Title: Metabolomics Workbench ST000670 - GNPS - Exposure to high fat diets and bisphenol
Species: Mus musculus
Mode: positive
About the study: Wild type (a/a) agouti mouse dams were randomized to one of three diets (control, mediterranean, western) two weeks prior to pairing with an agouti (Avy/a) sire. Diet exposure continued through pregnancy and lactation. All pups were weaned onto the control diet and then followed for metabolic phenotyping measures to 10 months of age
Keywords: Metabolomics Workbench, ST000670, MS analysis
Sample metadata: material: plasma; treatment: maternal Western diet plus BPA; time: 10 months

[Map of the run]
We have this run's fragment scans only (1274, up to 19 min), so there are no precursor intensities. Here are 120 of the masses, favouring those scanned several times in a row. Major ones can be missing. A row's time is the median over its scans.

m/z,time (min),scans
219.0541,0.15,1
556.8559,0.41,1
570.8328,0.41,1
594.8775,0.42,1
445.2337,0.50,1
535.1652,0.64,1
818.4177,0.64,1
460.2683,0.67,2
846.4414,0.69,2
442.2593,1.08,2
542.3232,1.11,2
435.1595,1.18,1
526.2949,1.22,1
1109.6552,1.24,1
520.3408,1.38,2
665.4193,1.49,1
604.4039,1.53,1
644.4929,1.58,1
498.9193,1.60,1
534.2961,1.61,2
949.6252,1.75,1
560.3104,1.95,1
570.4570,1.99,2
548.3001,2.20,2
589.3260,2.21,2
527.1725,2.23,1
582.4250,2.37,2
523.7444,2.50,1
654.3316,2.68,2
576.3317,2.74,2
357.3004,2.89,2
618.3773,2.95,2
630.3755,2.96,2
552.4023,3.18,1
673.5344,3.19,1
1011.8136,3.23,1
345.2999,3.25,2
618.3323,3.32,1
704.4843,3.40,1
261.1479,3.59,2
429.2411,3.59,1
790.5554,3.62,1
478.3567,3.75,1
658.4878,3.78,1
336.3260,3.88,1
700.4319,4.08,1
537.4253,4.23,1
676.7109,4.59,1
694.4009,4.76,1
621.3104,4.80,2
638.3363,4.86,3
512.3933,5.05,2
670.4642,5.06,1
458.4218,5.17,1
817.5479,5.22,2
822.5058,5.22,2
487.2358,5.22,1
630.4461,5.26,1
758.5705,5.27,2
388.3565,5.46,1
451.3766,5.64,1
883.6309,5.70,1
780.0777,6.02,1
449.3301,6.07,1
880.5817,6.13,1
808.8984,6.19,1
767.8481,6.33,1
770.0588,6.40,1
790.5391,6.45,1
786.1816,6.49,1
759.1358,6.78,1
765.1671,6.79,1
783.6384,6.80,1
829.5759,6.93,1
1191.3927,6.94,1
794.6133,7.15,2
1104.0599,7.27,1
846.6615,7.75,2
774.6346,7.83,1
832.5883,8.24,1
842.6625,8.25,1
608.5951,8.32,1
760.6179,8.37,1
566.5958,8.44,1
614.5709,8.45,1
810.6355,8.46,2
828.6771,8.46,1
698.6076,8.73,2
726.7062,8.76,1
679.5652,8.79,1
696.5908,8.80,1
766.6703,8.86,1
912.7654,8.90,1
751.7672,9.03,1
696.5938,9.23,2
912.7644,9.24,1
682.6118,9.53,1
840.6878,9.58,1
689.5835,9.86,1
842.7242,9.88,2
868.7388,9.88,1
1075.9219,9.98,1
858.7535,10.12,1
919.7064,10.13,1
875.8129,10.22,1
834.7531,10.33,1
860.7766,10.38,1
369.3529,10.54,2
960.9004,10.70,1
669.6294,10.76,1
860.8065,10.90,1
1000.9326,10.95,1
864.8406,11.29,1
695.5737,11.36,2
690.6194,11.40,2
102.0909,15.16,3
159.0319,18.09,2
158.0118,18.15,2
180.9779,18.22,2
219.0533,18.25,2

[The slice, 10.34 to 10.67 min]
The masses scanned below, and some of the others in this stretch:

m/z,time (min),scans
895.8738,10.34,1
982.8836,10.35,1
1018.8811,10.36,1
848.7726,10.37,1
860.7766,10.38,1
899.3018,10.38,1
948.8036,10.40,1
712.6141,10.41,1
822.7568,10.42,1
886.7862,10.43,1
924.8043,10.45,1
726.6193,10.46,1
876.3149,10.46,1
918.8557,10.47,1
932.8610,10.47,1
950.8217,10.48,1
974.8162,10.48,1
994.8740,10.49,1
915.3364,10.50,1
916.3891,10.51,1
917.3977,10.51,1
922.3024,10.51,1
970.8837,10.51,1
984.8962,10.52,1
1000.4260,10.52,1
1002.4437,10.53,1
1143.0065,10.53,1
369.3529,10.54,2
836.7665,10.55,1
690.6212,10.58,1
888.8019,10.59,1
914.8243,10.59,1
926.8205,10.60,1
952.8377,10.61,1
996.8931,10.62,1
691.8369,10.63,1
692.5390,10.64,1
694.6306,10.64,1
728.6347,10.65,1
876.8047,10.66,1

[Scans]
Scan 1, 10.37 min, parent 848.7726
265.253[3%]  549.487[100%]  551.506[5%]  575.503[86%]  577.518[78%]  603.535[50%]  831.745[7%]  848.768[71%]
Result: Level 3: TG 50:2 | C53H98O6 | [M+NH4]+. Only the total of carbons and double bonds is known.
Peak formulas, by exact mass: m/z 848.768 C53H102NO6+ precursor; m/z 831.745 C53H99O6+ (NH3 lost); m/z 603.535 C39H71O4+; m/z 577.518 C37H69O4+; m/z 575.503 C37H67O4+; m/z 551.506 C35H67O4+; m/z 549.487 C35H65O4+

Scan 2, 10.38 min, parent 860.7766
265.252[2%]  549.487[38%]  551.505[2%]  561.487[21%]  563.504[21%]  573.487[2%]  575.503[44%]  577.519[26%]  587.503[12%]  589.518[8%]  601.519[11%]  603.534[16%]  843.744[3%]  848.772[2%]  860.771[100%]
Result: C54H102NO6+; most likely C54H98O6 as [M+NH4]+. No structure assigned. Class: Glycerolipids.
Peak formulas, by exact mass: m/z 860.771 C54H102NO6+ precursor; m/z 843.744 C54H99O6+ (NH3 lost); m/z 603.534 C39H71O4+; m/z 601.519 C39H69O4+; m/z 589.518 C38H69O4+; m/z 587.503 C38H67O4+; m/z 577.519 C37H69O4+; m/z 575.503 C37H67O4+; m/z 563.504 C36H67O4+; m/z 561.487 C36H65O4+; m/z 549.487 C35H65O4+; m/z 265.252 C18H33O+

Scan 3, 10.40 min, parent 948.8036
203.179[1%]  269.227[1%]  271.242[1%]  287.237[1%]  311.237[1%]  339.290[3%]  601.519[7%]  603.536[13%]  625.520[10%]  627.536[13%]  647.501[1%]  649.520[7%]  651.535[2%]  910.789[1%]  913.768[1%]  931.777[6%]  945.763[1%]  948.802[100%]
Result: Level 3: TG 58:8 | C61H102O6 | [M+NH4]+.
Peak formulas, by exact mass: m/z 948.802 C61H106NO6+ precursor; m/z 931.777 C61H103O6+ (NH3 lost); m/z 913.768 C61H101O5+ (H2O + NH3 lost); m/z 910.789 C58H104NO6+ (C3H2 lost); m/z 651.535 C43H71O4+; m/z 649.520 C43H69O4+; m/z 647.501 C43H67O4+; m/z 627.536 C41H71O4+; m/z 625.520 C41H69O4+; m/z 603.536 C39H71O4+; m/z 601.519 C39H69O4+; m/z 339.290 C21H39O3+; m/z 311.237 C22H31O+; m/z 287.237 C20H31O+; m/z 271.242 C20H31+; m/z 269.227 C20H29+; m/z 203.179 C15H23+

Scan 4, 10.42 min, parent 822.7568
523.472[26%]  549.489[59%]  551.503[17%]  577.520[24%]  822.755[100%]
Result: [M+NH4]+ of TG 48:1, C51H96O6 (rule-based lipid annotation). Sum composition; the individual chains are not resolved.
Peak formulas, by exact mass: m/z 822.755 C51H100NO6+ precursor; m/z 577.520 C37H69O4+; m/z 551.503 C35H67O4+; m/z 549.489 C35H65O4+; m/z 523.472 C33H63O4+

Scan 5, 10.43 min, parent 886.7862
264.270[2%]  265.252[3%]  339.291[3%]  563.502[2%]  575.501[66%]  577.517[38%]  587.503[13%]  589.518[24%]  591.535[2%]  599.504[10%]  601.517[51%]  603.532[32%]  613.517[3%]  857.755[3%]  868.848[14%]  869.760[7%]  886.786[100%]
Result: triacylglycerol; TG 53:4; C56H100O6; [M+NH4]+.
Peak formulas, by exact mass: m/z 886.786 C56H104NO6+ precursor; m/z 869.760 C56H101O6+ (NH3 lost); m/z 613.517 C40H69O4+; m/z 603.532 C39H71O4+; m/z 601.517 C39H69O4+; m/z 599.504 C39H67O4+; m/z 589.518 C38H69O4+; m/z 587.503 C38H67O4+; m/z 577.517 C37H69O4+; m/z 575.501 C37H67O4+; m/z 265.252 C18H33O+

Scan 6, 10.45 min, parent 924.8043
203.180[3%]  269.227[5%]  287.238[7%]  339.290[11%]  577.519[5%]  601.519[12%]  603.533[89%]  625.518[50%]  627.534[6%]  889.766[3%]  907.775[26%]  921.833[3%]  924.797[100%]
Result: Level 3: TG 56:6 | C59H102O6 | [M+NH4]+.
Peak formulas, by exact mass: m/z 924.797 C59H106NO6+ precursor; m/z 907.775 C59H103O6+ (NH3 lost); m/z 627.534 C41H71O4+; m/z 625.518 C41H69O4+; m/z 603.533 C39H71O4+; m/z 601.519 C39H69O4+; m/z 577.519 C37H69O4+; m/z 339.290 C21H39O3+; m/z 287.238 C20H31O+; m/z 269.227 C20H29+

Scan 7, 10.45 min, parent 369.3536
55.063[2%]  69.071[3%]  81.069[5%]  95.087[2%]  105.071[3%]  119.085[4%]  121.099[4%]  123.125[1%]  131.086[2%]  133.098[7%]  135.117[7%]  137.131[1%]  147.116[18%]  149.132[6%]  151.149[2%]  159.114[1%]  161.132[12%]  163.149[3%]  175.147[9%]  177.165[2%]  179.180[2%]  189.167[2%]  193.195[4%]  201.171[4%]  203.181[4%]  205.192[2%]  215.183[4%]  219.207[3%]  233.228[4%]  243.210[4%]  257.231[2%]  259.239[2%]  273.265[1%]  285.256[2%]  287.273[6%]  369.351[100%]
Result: Ion formula C27H45+; adduct and structure open. Class: Steroids and steroid derivatives.
Peak formulas, by exact mass: m/z 369.351 C27H45+ precursor; m/z 287.273 C21H35+ (C6H10 lost); m/z 285.256 C21H33+ (C6H12 lost); m/z 243.210 C18H27+ (C9H18 lost); m/z 233.228 C17H29+ (C10H16 lost); m/z 203.181 C15H23+ (C12H22 lost); m/z 193.195 C14H25+ (C13H20 lost); m/z 179.180 C13H23+ (C14H22 lost); m/z 177.165 C13H21+ (C14H24 lost); m/z 175.147 C13H19+ (C14H26 lost); m/z 163.149 C12H19+; m/z 161.132 C12H17+; m/z 151.149 C11H19+; m/z 149.132 C11H17+; m/z 147.116 C11H15+; m/z 137.131 C10H17+; m/z 135.117 C10H15+; m/z 131.086 C10H11+; m/z 119.085 C9H11+; m/z 105.071 C8H9+; m/z 81.069 C6H9+

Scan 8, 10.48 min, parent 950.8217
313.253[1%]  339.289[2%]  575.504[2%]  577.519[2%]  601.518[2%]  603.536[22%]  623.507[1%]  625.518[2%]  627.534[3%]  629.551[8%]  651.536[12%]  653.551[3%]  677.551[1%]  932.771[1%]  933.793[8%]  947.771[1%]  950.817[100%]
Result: [M+NH4]+ of TG 58:7, C61H104O6 (rule-based lipid annotation).
Peak formulas, by exact mass: m/z 950.817 C61H108NO6+ precursor; m/z 933.793 C61H105O6+ (NH3 lost); m/z 677.551 C45H73O4+; m/z 653.551 C43H73O4+; m/z 651.536 C43H71O4+; m/z 629.551 C41H73O4+; m/z 627.534 C41H71O4+; m/z 625.518 C41H69O4+; m/z 623.507 C41H67O4+; m/z 603.536 C39H71O4+; m/z 601.518 C39H69O4+; m/z 577.519 C37H69O4+; m/z 575.504 C37H67O4+; m/z 339.289 C21H39O3+; m/z 313.253 C22H33O+

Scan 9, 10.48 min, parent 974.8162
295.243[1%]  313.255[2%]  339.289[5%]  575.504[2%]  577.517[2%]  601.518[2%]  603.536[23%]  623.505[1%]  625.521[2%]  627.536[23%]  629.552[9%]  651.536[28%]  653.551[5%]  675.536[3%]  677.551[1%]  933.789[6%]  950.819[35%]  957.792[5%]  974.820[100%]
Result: Ion formula C63H108NO6+; adduct and structure open. Class: Glycerolipids.
Peak formulas, by exact mass: m/z 974.820 C63H108NO6+ precursor; m/z 957.792 C63H105O6+ (NH3 lost); m/z 933.789 C61H105O6+ (C2H3N lost); m/z 677.551 C45H73O4+; m/z 675.536 C45H71O4+; m/z 653.551 C43H73O4+; m/z 651.536 C43H71O4+; m/z 629.552 C41H73O4+; m/z 627.536 C41H71O4+; m/z 625.521 C41H69O4+; m/z 603.536 C39H71O4+; m/z 601.518 C39H69O4+; m/z 577.517 C37H69O4+; m/z 575.504 C37H67O4+; m/z 339.289 C21H39O3+; m/z 313.255 C22H33O+

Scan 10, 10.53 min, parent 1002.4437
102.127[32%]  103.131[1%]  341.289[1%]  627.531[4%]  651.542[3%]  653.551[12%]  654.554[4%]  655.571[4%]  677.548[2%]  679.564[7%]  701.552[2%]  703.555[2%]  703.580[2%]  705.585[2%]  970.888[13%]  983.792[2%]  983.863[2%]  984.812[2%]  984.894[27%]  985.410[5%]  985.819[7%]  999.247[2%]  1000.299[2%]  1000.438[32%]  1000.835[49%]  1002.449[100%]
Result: Precursor loses NH3 to 985.410. Small ions: 102.127 C6H16N+.

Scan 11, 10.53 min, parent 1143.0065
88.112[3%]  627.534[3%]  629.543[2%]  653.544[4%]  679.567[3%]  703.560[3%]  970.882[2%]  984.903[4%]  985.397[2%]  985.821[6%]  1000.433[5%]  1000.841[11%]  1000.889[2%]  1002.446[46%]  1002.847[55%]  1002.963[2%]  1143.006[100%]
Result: Ion formula probably C75H132NO6+.
Peak formulas, by exact mass: m/z 1143.006 C75H132NO6+ precursor; m/z 1002.847 C65H112NO6+ (C10H20 lost); m/z 1000.841 C65H110NO6+ (C10H22 lost); m/z 985.821 C65H109O6+ (C10H23N lost); m/z 970.882 C62H116NO6+ (C13H16 lost); m/z 703.560 C47H75O4+; m/z 679.567 C45H75O4+; m/z 653.544 C43H73O4+

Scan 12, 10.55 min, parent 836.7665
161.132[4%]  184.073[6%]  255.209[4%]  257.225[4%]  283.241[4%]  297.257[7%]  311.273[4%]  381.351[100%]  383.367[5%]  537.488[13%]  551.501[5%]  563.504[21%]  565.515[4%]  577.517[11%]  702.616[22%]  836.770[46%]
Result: Level 3: TG 49:1 | C52H98O6 | [M+NH4]+.
Peak formulas, by exact mass: m/z 836.770 C52H102NO6+ precursor; m/z 577.517 C37H69O4+; m/z 563.504 C36H67O4+; m/z 551.501 C35H67O4+; m/z 537.488 C34H65O4+; m/z 383.367 C28H47+; m/z 381.351 C28H45+; m/z 297.257 C22H33+; m/z 283.241 C21H31+; m/z 255.209 C19H27+

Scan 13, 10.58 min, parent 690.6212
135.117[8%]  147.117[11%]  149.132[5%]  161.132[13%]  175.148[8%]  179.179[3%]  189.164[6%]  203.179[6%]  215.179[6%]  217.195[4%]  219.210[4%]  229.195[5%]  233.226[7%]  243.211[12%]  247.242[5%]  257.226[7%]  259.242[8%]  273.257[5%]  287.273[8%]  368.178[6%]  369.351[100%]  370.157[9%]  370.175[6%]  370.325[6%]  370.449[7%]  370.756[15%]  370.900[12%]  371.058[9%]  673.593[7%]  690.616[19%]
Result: Fragments are those of a cholesteryl ester. Mass fits CE 20:4, C47H76O2, as [M+NH4]+.
Peak formulas, by exact mass: m/z 690.616 C47H80NO2+ precursor; m/z 673.593 C47H77O2+ (NH3 lost); m/z 369.351 C27H45+; m/z 287.273 C21H35+; m/z 273.257 C20H33+; m/z 259.242 C19H31+; m/z 257.226 C19H29+; m/z 247.242 C18H31+; m/z 243.211 C18H27+; m/z 233.226 C17H29+; m/z 229.195 C17H25+; m/z 219.210 C16H27+; m/z 215.179 C16H23+; m/z 203.179 C15H23+; m/z 189.164 C14H21+; m/z 175.148 C13H19+; m/z 161.132 C12H17+; m/z 149.132 C11H17+; m/z 147.117 C11H15+; m/z 135.117 C10H15+

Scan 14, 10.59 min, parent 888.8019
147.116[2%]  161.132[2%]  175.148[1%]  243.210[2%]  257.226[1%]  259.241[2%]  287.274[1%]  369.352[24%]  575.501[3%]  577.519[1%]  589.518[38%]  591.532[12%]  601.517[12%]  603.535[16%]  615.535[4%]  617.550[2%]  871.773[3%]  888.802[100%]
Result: Level 3: TG 53:3 | C56H102O6 | [M+NH4]+.
Peak formulas, by exact mass: m/z 888.802 C56H106NO6+ precursor; m/z 871.773 C56H103O6+ (NH3 lost); m/z 615.535 C40H71O4+; m/z 603.535 C39H71O4+; m/z 601.517 C39H69O4+; m/z 591.532 C38H71O4+; m/z 589.518 C38H69O4+; m/z 575.501 C37H67O4+; m/z 369.352 C27H45+; m/z 243.210 C18H27+; m/z 161.132 C12H17+; m/z 147.116 C11H15+

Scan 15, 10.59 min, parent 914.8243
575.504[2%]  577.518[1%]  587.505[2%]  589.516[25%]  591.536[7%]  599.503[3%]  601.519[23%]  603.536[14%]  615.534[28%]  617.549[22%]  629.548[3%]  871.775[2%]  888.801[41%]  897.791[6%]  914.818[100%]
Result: Ion formula C58H108NO6+; adduct and structure open. Class: Glycerolipids.
Peak formulas, by exact mass: m/z 914.818 C58H108NO6+ precursor; m/z 897.791 C58H105O6+ (NH3 lost); m/z 888.801 C56H106NO6+ (C2H2 lost); m/z 871.775 C56H103O6+ (C2H5N lost); m/z 629.548 C41H73O4+; m/z 617.549 C40H73O4+; m/z 615.534 C40H71O4+; m/z 603.536 C39H71O4+; m/z 601.519 C39H69O4+; m/z 599.503 C39H67O4+; m/z 591.536 C38H71O4+; m/z 589.516 C38H69O4+; m/z 587.505 C38H67O4+; m/z 575.504 C37H67O4+

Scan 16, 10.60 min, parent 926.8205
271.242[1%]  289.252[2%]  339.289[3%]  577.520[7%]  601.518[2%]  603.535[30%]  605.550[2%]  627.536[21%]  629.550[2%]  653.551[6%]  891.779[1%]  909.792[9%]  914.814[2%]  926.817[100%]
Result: Level 3: TG 56:5 | C59H104O6 | [M+NH4]+.
Peak formulas, by exact mass: m/z 926.817 C59H108NO6+ precursor; m/z 909.792 C59H105O6+ (NH3 lost); m/z 891.779 C59H103O5+ (H2O + NH3 lost); m/z 653.551 C43H73O4+; m/z 629.550 C41H73O4+; m/z 627.536 C41H71O4+; m/z 605.550 C39H73O4+; m/z 603.535 C39H71O4+; m/z 601.518 C39H69O4+; m/z 577.520 C37H69O4+; m/z 339.289 C21H39O3+; m/z 289.252 C20H33O+

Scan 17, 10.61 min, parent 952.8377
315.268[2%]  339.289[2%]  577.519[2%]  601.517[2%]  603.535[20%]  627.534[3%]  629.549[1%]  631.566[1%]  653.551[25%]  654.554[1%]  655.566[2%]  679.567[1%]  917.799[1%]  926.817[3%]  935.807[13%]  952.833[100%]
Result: Level 3: TG 58:6 | C61H106O6 | [M+NH4]+. Sum composition; the individual chains are not resolved.
Peak formulas, by exact mass: m/z 952.833 C61H110NO6+ precursor; m/z 935.807 C61H107O6+ (NH3 lost); m/z 926.817 C59H108NO6+ (C2H2 lost); m/z 655.566 C43H75O4+; m/z 653.551 C43H73O4+; m/z 629.549 C41H73O4+; m/z 627.534 C41H71O4+; m/z 603.535 C39H71O4+; m/z 601.517 C39H69O4+; m/z 577.519 C37H69O4+; m/z 339.289 C21H39O3+; m/z 315.268 C22H35O+

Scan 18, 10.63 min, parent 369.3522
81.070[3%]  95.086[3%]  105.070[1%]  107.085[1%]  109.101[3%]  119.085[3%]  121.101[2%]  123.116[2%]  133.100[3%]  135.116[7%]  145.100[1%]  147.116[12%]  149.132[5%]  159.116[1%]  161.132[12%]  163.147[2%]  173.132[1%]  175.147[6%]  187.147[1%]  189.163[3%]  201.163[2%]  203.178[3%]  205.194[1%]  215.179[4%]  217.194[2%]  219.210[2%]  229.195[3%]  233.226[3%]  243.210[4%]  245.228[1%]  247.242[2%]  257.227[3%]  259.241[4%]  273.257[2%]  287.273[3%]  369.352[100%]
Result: Ion formula C27H45+; adduct and structure open. Class: Steroids and steroid derivatives. May be an in-source fragment.
Peak formulas, by exact mass: m/z 369.352 C27H45+ precursor; m/z 287.273 C21H35+ (C6H10 lost); m/z 273.257 C20H33+ (C7H12 lost); m/z 259.241 C19H31+ (C8H14 lost); m/z 257.227 C19H29+ (C8H16 lost); m/z 247.242 C18H31+ (C9H14 lost); m/z 245.228 C18H29+ (C9H16 lost); m/z 243.210 C18H27+ (C9H18 lost); m/z 233.226 C17H29+ (C10H16 lost); m/z 229.195 C17H25+ (C10H20 lost); m/z 219.210 C16H27+ (C11H18 lost); m/z 217.194 C16H25+ (C11H20 lost); m/z 215.179 C16H23+ (C11H22 lost); m/z 205.194 C15H25+ (C12H20 lost); m/z 203.178 C15H23+ (C12H22 lost); m/z 201.163 C15H21+ (C12H24 lost); m/z 189.163 C14H21+ (C13H24 lost); m/z 187.147 C14H19+ (C13H26 lost); m/z 175.147 C13H19+ (C14H26 lost); m/z 173.132 C13H17+ (C14H28 lost); m/z 163.147 C12H19+; m/z 161.132 C12H17+; m/z 159.116 C12H15+; m/z 149.132 C11H17+; m/z 147.116 C11H15+; m/z 145.100 C11H13+; m/z 135.116 C10H15+; m/z 133.100 C10H13+; m/z 123.116 C9H15+; m/z 121.101 C9H13+; m/z 119.085 C9H11+; m/z 109.101 C8H13+; m/z 107.085 C8H11+; m/z 105.070 C8H9+; m/z 95.086 C7H11+; m/z 81.070 C6H9+

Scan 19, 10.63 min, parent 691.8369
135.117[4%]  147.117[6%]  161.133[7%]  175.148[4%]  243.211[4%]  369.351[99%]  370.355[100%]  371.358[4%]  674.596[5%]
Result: Small ions: 161.133 C12H17+, 147.117 C11H15+.

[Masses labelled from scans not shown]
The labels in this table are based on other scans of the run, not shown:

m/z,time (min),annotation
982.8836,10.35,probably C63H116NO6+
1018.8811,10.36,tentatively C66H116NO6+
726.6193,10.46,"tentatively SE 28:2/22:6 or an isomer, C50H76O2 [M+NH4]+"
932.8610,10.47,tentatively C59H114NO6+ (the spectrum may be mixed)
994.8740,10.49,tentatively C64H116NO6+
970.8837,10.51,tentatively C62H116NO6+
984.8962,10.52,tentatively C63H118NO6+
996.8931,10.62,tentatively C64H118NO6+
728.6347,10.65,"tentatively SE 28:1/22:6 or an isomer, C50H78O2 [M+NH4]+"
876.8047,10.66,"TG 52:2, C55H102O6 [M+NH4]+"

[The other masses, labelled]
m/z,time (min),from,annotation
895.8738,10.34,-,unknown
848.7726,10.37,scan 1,"TG 50:2, C53H98O6 [M+NH4]+"
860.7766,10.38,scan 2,probably C54H98O6 [M+NH4]+
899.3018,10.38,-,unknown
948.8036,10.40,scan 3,"TG 58:8, C61H102O6 [M+NH4]+"
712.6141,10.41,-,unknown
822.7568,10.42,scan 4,"TG 48:1, C51H96O6 [M+NH4]+"
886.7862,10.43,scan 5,"TG 53:4, C56H100O6 [M+NH4]+"
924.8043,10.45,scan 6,"TG 56:6, C59H102O6 [M+NH4]+"
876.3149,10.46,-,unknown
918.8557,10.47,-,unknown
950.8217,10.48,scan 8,"TG 58:7, C61H104O6 [M+NH4]+"
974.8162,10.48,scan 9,C63H108NO6+
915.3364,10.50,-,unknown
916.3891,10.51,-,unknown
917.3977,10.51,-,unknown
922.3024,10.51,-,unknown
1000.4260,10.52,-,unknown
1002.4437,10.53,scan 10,unknown
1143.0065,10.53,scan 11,tentatively C75H132NO6+
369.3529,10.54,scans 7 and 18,C27H45+
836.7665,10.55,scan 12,"TG 49:1, C52H98O6 [M+NH4]+"
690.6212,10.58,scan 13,"CE 20:4, C47H76O2 [M+NH4]+"
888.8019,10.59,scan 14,"TG 53:3, C56H102O6 [M+NH4]+"
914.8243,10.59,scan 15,C58H108NO6+
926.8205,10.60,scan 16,"TG 56:5, C59H104O6 [M+NH4]+"
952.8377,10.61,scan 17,"TG 58:6, C61H106O6 [M+NH4]+"
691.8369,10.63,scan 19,unknown
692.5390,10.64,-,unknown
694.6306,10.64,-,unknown